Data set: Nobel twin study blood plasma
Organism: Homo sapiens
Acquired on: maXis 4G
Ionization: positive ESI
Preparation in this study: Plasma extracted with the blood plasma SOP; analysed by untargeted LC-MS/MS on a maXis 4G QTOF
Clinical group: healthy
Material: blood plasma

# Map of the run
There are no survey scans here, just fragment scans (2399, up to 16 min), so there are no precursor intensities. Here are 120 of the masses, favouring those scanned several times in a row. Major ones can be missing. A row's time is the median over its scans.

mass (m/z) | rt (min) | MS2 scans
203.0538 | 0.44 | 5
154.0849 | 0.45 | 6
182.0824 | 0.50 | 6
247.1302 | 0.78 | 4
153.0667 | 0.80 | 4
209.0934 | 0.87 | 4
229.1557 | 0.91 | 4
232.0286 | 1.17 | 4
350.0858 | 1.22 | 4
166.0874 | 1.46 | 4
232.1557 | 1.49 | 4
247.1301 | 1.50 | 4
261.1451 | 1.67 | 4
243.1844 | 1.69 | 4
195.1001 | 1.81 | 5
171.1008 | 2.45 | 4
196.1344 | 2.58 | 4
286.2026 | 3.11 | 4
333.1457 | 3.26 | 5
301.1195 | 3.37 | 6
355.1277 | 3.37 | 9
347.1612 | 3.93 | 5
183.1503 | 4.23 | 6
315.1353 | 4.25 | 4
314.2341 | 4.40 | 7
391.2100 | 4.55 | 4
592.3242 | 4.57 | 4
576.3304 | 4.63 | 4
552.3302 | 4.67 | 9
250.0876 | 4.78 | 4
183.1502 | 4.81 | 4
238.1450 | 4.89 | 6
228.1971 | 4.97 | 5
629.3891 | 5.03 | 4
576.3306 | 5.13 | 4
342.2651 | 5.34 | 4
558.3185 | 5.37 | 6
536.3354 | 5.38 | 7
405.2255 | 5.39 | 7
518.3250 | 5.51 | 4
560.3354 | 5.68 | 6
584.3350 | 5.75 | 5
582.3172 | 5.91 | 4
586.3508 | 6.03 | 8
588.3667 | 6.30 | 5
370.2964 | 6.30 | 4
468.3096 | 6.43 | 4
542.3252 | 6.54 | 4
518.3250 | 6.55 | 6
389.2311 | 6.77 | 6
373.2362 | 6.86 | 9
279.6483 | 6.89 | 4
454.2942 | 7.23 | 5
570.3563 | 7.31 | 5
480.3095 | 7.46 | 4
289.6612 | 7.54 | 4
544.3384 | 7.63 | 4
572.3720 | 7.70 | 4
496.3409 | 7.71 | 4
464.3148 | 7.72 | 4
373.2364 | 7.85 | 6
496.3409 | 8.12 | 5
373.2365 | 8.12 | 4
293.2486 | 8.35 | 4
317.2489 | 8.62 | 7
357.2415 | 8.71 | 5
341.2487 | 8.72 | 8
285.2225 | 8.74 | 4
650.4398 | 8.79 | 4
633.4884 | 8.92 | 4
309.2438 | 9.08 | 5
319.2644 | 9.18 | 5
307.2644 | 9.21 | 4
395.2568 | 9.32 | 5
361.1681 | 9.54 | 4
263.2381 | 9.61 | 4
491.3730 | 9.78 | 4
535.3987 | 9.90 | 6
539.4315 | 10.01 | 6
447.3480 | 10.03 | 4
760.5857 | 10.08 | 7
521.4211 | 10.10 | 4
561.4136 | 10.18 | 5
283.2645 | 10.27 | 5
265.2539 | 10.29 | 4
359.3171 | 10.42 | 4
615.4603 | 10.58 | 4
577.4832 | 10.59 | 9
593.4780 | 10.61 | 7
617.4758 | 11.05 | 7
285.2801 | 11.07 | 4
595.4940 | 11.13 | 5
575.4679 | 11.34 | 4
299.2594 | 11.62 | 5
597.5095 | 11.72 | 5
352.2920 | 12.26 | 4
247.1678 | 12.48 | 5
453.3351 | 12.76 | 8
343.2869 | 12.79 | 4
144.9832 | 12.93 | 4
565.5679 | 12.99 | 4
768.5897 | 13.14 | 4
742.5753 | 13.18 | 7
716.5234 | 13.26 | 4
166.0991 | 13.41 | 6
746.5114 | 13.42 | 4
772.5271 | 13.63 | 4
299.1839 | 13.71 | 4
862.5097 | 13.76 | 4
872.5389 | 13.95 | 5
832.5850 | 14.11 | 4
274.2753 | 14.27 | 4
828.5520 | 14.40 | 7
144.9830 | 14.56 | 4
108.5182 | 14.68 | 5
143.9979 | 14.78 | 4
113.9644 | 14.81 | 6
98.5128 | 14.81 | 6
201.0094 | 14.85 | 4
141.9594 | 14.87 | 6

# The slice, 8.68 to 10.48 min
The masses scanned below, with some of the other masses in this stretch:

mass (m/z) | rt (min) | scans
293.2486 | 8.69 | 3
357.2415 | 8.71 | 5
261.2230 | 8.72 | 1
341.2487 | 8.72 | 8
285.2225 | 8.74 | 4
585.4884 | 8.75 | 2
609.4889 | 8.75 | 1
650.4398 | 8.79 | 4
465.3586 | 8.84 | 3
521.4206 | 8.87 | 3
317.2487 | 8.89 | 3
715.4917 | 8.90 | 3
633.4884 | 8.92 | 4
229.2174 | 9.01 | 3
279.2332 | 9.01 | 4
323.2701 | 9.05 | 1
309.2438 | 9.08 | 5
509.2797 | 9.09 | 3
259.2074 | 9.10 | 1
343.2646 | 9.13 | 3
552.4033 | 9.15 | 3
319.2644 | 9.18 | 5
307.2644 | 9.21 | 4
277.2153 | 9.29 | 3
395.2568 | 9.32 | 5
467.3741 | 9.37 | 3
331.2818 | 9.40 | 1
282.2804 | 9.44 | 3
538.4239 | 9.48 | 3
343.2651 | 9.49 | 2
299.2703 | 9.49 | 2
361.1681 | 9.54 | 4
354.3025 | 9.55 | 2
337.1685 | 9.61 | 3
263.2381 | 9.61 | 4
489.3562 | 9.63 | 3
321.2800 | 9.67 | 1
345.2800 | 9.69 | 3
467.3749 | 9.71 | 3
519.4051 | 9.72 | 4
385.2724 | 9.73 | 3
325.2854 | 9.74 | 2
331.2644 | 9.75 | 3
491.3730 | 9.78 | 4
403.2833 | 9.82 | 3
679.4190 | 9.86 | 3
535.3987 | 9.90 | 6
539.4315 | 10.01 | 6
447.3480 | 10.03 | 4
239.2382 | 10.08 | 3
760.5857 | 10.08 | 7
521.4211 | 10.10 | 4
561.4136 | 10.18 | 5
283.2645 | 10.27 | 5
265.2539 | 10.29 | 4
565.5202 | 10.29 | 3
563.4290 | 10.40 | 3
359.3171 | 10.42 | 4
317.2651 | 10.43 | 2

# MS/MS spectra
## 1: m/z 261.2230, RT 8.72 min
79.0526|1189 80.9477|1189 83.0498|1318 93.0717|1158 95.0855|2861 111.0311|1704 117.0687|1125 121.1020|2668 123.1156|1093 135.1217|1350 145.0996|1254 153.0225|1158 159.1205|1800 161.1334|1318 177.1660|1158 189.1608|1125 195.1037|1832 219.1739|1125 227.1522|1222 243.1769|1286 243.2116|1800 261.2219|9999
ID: Ion formula probably C18H29O+.

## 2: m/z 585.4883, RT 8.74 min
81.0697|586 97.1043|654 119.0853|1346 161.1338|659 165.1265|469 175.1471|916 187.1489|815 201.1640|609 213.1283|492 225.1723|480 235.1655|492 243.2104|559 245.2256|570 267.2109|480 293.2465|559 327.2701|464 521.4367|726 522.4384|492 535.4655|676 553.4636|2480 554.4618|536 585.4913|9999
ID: Ion formula probably C38H65O4+.

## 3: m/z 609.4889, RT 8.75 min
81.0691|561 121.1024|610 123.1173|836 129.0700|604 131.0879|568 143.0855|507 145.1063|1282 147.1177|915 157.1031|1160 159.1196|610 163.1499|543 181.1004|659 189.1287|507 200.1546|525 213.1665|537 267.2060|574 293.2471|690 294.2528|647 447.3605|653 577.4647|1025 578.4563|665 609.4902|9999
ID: Ion formula probably C40H65O4+.

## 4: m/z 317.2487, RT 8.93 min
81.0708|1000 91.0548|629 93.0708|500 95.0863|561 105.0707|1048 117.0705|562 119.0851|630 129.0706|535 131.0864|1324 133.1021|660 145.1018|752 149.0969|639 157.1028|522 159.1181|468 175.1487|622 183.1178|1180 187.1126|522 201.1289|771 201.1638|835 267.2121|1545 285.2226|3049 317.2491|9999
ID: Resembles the [M+H-H2O]+ spectrum of FA 20:4;O (m/z 303.2319); the precursor differs by +CH2. Ion formula C21H33O2+. Reads as one more CH2 (methylated form or homolog). The formula is firmer than the structure.
Assigned peaks:
- 317.2491 C21H33O2+ precursor
- 285.2226 C20H29O+ (CH4O lost)
- 267.2121 C20H27+
- 201.1638 C15H21+
- 201.1289 C14H17O+
- 187.1126 C13H15O+
- 175.1487 C13H19+
- 159.1181 C12H15+
- 157.1028 C12H13+
- 145.1018 C11H13+
- 133.1021 C10H13+
- 131.0864 C10H11+
- 129.0706 C10H9+
- 119.0851 C9H11+
- 117.0705 C9H9+
- 105.0707 C8H9+
- 95.0863 C7H11+
- 93.0708 C7H9+
- 91.0548 C7H7+
- 81.0708 C6H9+

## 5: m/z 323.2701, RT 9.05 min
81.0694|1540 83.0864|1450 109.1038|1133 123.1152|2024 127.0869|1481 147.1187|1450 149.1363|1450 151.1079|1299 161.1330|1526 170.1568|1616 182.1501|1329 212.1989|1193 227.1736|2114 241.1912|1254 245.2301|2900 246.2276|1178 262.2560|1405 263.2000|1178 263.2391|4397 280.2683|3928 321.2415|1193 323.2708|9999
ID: Ion formula probably C19H35N2O2+.

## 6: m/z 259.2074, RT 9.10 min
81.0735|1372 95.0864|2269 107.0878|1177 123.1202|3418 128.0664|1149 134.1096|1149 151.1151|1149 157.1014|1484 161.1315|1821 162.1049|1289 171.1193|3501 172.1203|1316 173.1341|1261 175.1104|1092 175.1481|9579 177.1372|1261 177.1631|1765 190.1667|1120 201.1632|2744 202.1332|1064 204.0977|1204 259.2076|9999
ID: Ion formula probably C18H27O+.

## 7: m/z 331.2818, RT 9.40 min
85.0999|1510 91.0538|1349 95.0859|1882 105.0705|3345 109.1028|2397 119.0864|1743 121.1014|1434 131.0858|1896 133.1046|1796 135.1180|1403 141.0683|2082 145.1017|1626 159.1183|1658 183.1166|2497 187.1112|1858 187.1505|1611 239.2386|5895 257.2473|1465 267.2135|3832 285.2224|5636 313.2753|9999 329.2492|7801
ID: Low-mass fragments fit 131.0858 C10H11+, 121.1014 C9H13+, 119.0864 C9H11+, 109.1028 C8H13+, 105.0705 C8H9+, 95.0859 C7H11+. Formula: undetermined. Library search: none.

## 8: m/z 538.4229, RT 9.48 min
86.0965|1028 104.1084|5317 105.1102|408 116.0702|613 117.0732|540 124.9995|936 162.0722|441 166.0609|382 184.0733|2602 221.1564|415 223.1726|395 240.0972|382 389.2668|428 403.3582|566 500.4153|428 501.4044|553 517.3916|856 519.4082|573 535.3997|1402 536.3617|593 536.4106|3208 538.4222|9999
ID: C28H61NO6P+; most likely C28H60NO6P as [M+H]+. No structure assigned. Estimated probability 0.92.
Assigned peaks:
- 538.4222 C28H61NO6P+ precursor
- 403.3582 C27H47O2+
- 221.1564 C14H21O2+
- 184.0733 C5H15NO4P+
- 124.9995 C2H6O4P+
- 116.0702 C5H10NO2+
- 104.1084 C5H14NO+
- 86.0965 C5H12N+

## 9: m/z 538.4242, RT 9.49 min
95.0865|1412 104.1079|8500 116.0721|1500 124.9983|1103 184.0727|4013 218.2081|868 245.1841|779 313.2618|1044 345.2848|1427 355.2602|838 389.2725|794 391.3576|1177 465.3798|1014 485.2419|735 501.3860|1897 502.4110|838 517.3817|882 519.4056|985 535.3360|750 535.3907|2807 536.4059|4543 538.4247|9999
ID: A weak lead: LPC O-20:0, C28H60NO6P, [M+H]+.

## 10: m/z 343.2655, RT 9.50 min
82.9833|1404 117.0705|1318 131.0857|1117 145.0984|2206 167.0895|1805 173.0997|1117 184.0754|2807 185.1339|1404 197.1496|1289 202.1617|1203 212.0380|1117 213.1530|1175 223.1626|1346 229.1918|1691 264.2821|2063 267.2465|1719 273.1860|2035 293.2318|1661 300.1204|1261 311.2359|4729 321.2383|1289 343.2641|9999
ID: Low-mass fragments fit 131.0857 C10H11+, 117.0705 C9H9+. Formula: undetermined. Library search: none.

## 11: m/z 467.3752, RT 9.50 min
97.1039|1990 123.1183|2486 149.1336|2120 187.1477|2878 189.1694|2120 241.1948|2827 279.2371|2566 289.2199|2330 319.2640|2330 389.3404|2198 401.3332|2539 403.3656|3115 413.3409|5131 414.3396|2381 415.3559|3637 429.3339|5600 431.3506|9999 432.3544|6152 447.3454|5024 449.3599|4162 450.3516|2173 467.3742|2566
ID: Ion formula probably C28H51O5+. A better scan would help confirm this.

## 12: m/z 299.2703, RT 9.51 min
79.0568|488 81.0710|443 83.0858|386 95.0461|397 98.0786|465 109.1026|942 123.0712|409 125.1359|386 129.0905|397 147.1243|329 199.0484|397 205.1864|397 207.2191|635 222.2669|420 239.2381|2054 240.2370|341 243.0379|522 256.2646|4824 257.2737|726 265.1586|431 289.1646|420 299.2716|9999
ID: C17H35N2O2+; most likely C17H34N2O2 as [M+H]+. No structure assigned. Estimated probability 0.72.
Candidates for C17H34N2O2 [M+H]+, with the chance of each:
- N-carbamoylhexadecanamide, CCCCCCCCCCCCCCCC(=O)NC(N)=O, p=33%
- none of these, p=67%
Assigned peaks:
- 299.2716 C17H35N2O2+ precursor
- 256.2646 C16H34NO+ (HNCO lost)
- 239.2381 C16H31O+ (CH4N2O lost)
- 129.0905 C7H13O2+
- 109.1026 C8H13+
- 83.0858 C6H11+
- 81.0710 C6H9+

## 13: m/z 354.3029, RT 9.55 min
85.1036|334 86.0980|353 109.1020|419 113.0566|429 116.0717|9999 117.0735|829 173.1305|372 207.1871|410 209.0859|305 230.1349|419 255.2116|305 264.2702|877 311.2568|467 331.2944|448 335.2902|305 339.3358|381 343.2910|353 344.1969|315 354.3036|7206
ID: Ion formula probably C21H40NO3+. Estimated probability 0.69.
Assigned peaks:
- 354.3036 C21H40NO3+ precursor
- 264.2702 C18H34N+ (C3H6O3 lost)
- 116.0717 C5H10NO2+
- 109.1020 C8H13+

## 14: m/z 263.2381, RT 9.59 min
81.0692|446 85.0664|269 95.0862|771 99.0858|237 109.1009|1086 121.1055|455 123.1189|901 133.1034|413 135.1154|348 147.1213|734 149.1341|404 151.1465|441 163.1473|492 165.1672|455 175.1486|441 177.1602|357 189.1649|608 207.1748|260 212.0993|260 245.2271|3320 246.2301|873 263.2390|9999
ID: The ion is C18H31O+. A better scan would help confirm this. Estimated probability 0.98.
Assigned peaks:
- 263.2390 C18H31O+ precursor
- 245.2271 C18H29+ (H2O lost)
- 207.1748 C14H23O+ (C4H8 lost)
- 189.1649 C14H21+ (C4H10O lost)
- 175.1486 C13H19+ (C5H12O lost)
- 149.1341 C11H17+
- 109.1009 C8H13+
- 95.0862 C7H11+
- 85.0664 C5H9O+
- 81.0692 C6H9+

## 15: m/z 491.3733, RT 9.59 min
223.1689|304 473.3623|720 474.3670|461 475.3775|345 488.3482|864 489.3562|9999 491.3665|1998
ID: The ion is C30H51O5+. A better scan would help confirm this.

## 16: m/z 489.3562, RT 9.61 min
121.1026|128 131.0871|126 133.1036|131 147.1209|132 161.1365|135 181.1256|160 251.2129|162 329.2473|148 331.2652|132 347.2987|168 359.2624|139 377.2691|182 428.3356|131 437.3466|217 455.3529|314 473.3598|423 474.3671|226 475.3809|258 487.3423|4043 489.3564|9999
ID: Ion formula probably C28H50NaO5+. This ion alone may not settle the call.

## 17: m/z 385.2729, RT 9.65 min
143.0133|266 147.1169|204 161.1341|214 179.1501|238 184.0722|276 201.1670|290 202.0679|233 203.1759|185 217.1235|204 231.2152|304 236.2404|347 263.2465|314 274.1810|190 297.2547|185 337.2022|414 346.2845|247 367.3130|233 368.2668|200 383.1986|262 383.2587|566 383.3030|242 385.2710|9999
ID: Low-mass fragments fit 161.1341 C12H17+. Formula: undetermined. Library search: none.

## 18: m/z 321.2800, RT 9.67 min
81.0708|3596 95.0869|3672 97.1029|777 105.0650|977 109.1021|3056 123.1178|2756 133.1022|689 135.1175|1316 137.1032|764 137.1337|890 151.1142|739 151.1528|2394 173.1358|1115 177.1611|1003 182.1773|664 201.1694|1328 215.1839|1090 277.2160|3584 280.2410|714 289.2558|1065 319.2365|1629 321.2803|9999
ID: The ion is C21H37O2+. Estimated probability 0.97.
Assigned peaks:
- 321.2803 C21H37O2+ precursor
- 289.2558 C20H33O+ (CH4O lost)
- 277.2160 C18H29O2+ (C3H8 lost)
- 137.1337 C10H17+
- 135.1175 C10H15+
- 133.1022 C10H13+
- 123.1178 C9H15+
- 109.1021 C8H13+
- 97.1029 C7H13+
- 95.0869 C7H11+
- 81.0708 C6H9+

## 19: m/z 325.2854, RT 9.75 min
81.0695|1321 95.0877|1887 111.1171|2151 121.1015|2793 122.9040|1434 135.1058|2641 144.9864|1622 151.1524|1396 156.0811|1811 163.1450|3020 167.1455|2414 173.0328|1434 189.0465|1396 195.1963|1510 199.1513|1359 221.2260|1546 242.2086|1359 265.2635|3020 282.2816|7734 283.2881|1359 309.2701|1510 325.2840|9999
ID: Ion formula probably C19H37N2O2+.

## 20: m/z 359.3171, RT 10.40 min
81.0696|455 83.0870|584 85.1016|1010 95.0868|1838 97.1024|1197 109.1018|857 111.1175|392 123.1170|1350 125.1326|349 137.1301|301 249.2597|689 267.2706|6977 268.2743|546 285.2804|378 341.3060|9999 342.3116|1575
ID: Likely the lipid MG 18:0 (C21H42O4, [M+H]+). Estimated probability 0.76.
Assigned peaks:
- 341.3060 C21H41O3+ (H2O lost)
- 267.2706 C18H35O+ (C3H8O3 lost)
- 249.2597 C18H33+
- 123.1170 C9H15+
- 109.1018 C8H13+
- 97.1024 C7H13+
- 95.0868 C7H11+
- 85.1016 C6H13+
- 83.0870 C6H11+
- 81.0696 C6H9+

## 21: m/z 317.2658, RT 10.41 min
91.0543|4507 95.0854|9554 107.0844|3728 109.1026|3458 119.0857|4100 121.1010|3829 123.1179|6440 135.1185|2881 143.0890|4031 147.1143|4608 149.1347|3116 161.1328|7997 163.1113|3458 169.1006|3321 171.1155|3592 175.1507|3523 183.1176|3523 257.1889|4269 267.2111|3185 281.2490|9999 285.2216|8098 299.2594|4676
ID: Low-mass fragments fit 109.1026 C8H13+, 91.0543 C7H7+. Often a marker: 91.0543 (benzyl or tropylium); isomers are possible. Formula: undetermined. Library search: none.

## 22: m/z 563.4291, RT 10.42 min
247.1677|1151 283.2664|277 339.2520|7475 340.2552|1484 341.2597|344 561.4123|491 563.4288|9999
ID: Ion formula probably C32H60NaO6+. Estimated probability 0.59.
Assigned peaks:
- 563.4288 C32H60NaO6+ precursor
- 339.2520 C18H36NaO4+
- 247.1677 C14H24NaO2+

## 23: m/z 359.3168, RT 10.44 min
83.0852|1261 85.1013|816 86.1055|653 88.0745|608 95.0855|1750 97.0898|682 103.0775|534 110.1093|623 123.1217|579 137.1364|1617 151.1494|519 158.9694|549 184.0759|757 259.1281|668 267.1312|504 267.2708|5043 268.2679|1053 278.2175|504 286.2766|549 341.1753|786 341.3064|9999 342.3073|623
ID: A weak lead: MG 18:0, C21H42O4, [M+H]+. Estimated probability 0.58.
Assigned peaks:
- 341.3064 C21H41O3+ (H2O lost)
- 267.2708 C18H35O+ (C3H8O3 lost)
- 151.1494 C11H19+
- 95.0855 C7H11+
- 85.1013 C6H13+
- 83.0852 C6H11+

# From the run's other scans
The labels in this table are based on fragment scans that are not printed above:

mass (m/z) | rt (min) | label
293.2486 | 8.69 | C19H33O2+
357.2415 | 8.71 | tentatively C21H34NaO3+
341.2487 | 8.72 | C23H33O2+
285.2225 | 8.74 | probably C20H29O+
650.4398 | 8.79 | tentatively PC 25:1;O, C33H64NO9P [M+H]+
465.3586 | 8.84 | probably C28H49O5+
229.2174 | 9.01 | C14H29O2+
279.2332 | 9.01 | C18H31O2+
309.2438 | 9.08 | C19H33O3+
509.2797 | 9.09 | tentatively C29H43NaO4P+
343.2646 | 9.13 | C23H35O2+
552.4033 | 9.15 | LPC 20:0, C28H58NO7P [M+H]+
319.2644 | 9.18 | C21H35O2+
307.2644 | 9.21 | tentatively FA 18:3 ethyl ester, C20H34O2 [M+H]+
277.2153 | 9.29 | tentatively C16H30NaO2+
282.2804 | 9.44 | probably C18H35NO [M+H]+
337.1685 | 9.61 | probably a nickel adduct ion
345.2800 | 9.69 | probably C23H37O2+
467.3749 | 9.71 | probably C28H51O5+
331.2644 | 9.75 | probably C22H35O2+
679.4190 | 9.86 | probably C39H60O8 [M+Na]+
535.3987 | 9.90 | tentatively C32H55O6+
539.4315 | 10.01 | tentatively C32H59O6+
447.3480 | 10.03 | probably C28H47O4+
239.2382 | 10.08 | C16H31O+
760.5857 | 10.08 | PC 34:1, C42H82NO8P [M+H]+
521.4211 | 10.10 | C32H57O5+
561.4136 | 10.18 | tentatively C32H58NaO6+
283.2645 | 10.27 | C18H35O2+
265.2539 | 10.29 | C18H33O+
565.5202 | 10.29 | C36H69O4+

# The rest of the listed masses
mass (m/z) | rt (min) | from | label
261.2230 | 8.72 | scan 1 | tentatively C18H29O+
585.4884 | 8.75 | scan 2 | tentatively C38H65O4+
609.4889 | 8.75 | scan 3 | tentatively C40H65O4+
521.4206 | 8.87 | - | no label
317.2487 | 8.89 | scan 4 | C21H33O2+
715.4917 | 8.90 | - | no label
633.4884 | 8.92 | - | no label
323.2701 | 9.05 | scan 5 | tentatively C19H35N2O2+
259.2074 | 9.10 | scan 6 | tentatively C18H27O+
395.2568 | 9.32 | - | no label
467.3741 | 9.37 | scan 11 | tentatively C28H51O5+
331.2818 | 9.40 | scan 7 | no label
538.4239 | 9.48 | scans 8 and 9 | tentatively LPC O-20:0, C28H60NO6P [M+H]+
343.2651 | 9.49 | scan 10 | no label
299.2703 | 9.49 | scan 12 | probably C17H34N2O2 [M+H]+
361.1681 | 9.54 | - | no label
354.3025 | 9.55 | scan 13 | tentatively C21H40NO3+
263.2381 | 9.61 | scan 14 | probably C18H31O+
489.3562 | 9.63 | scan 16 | tentatively C28H50NaO5+
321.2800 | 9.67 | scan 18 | C21H37O2+
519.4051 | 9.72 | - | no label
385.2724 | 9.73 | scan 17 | no label
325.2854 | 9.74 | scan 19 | tentatively C19H37N2O2+
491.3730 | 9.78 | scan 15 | probably C30H51O5+
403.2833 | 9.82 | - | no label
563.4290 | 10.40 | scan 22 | tentatively C32H60NaO6+
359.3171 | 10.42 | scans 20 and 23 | likely MG 18:0, C21H42O4 [M+H]+
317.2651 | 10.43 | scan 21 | no label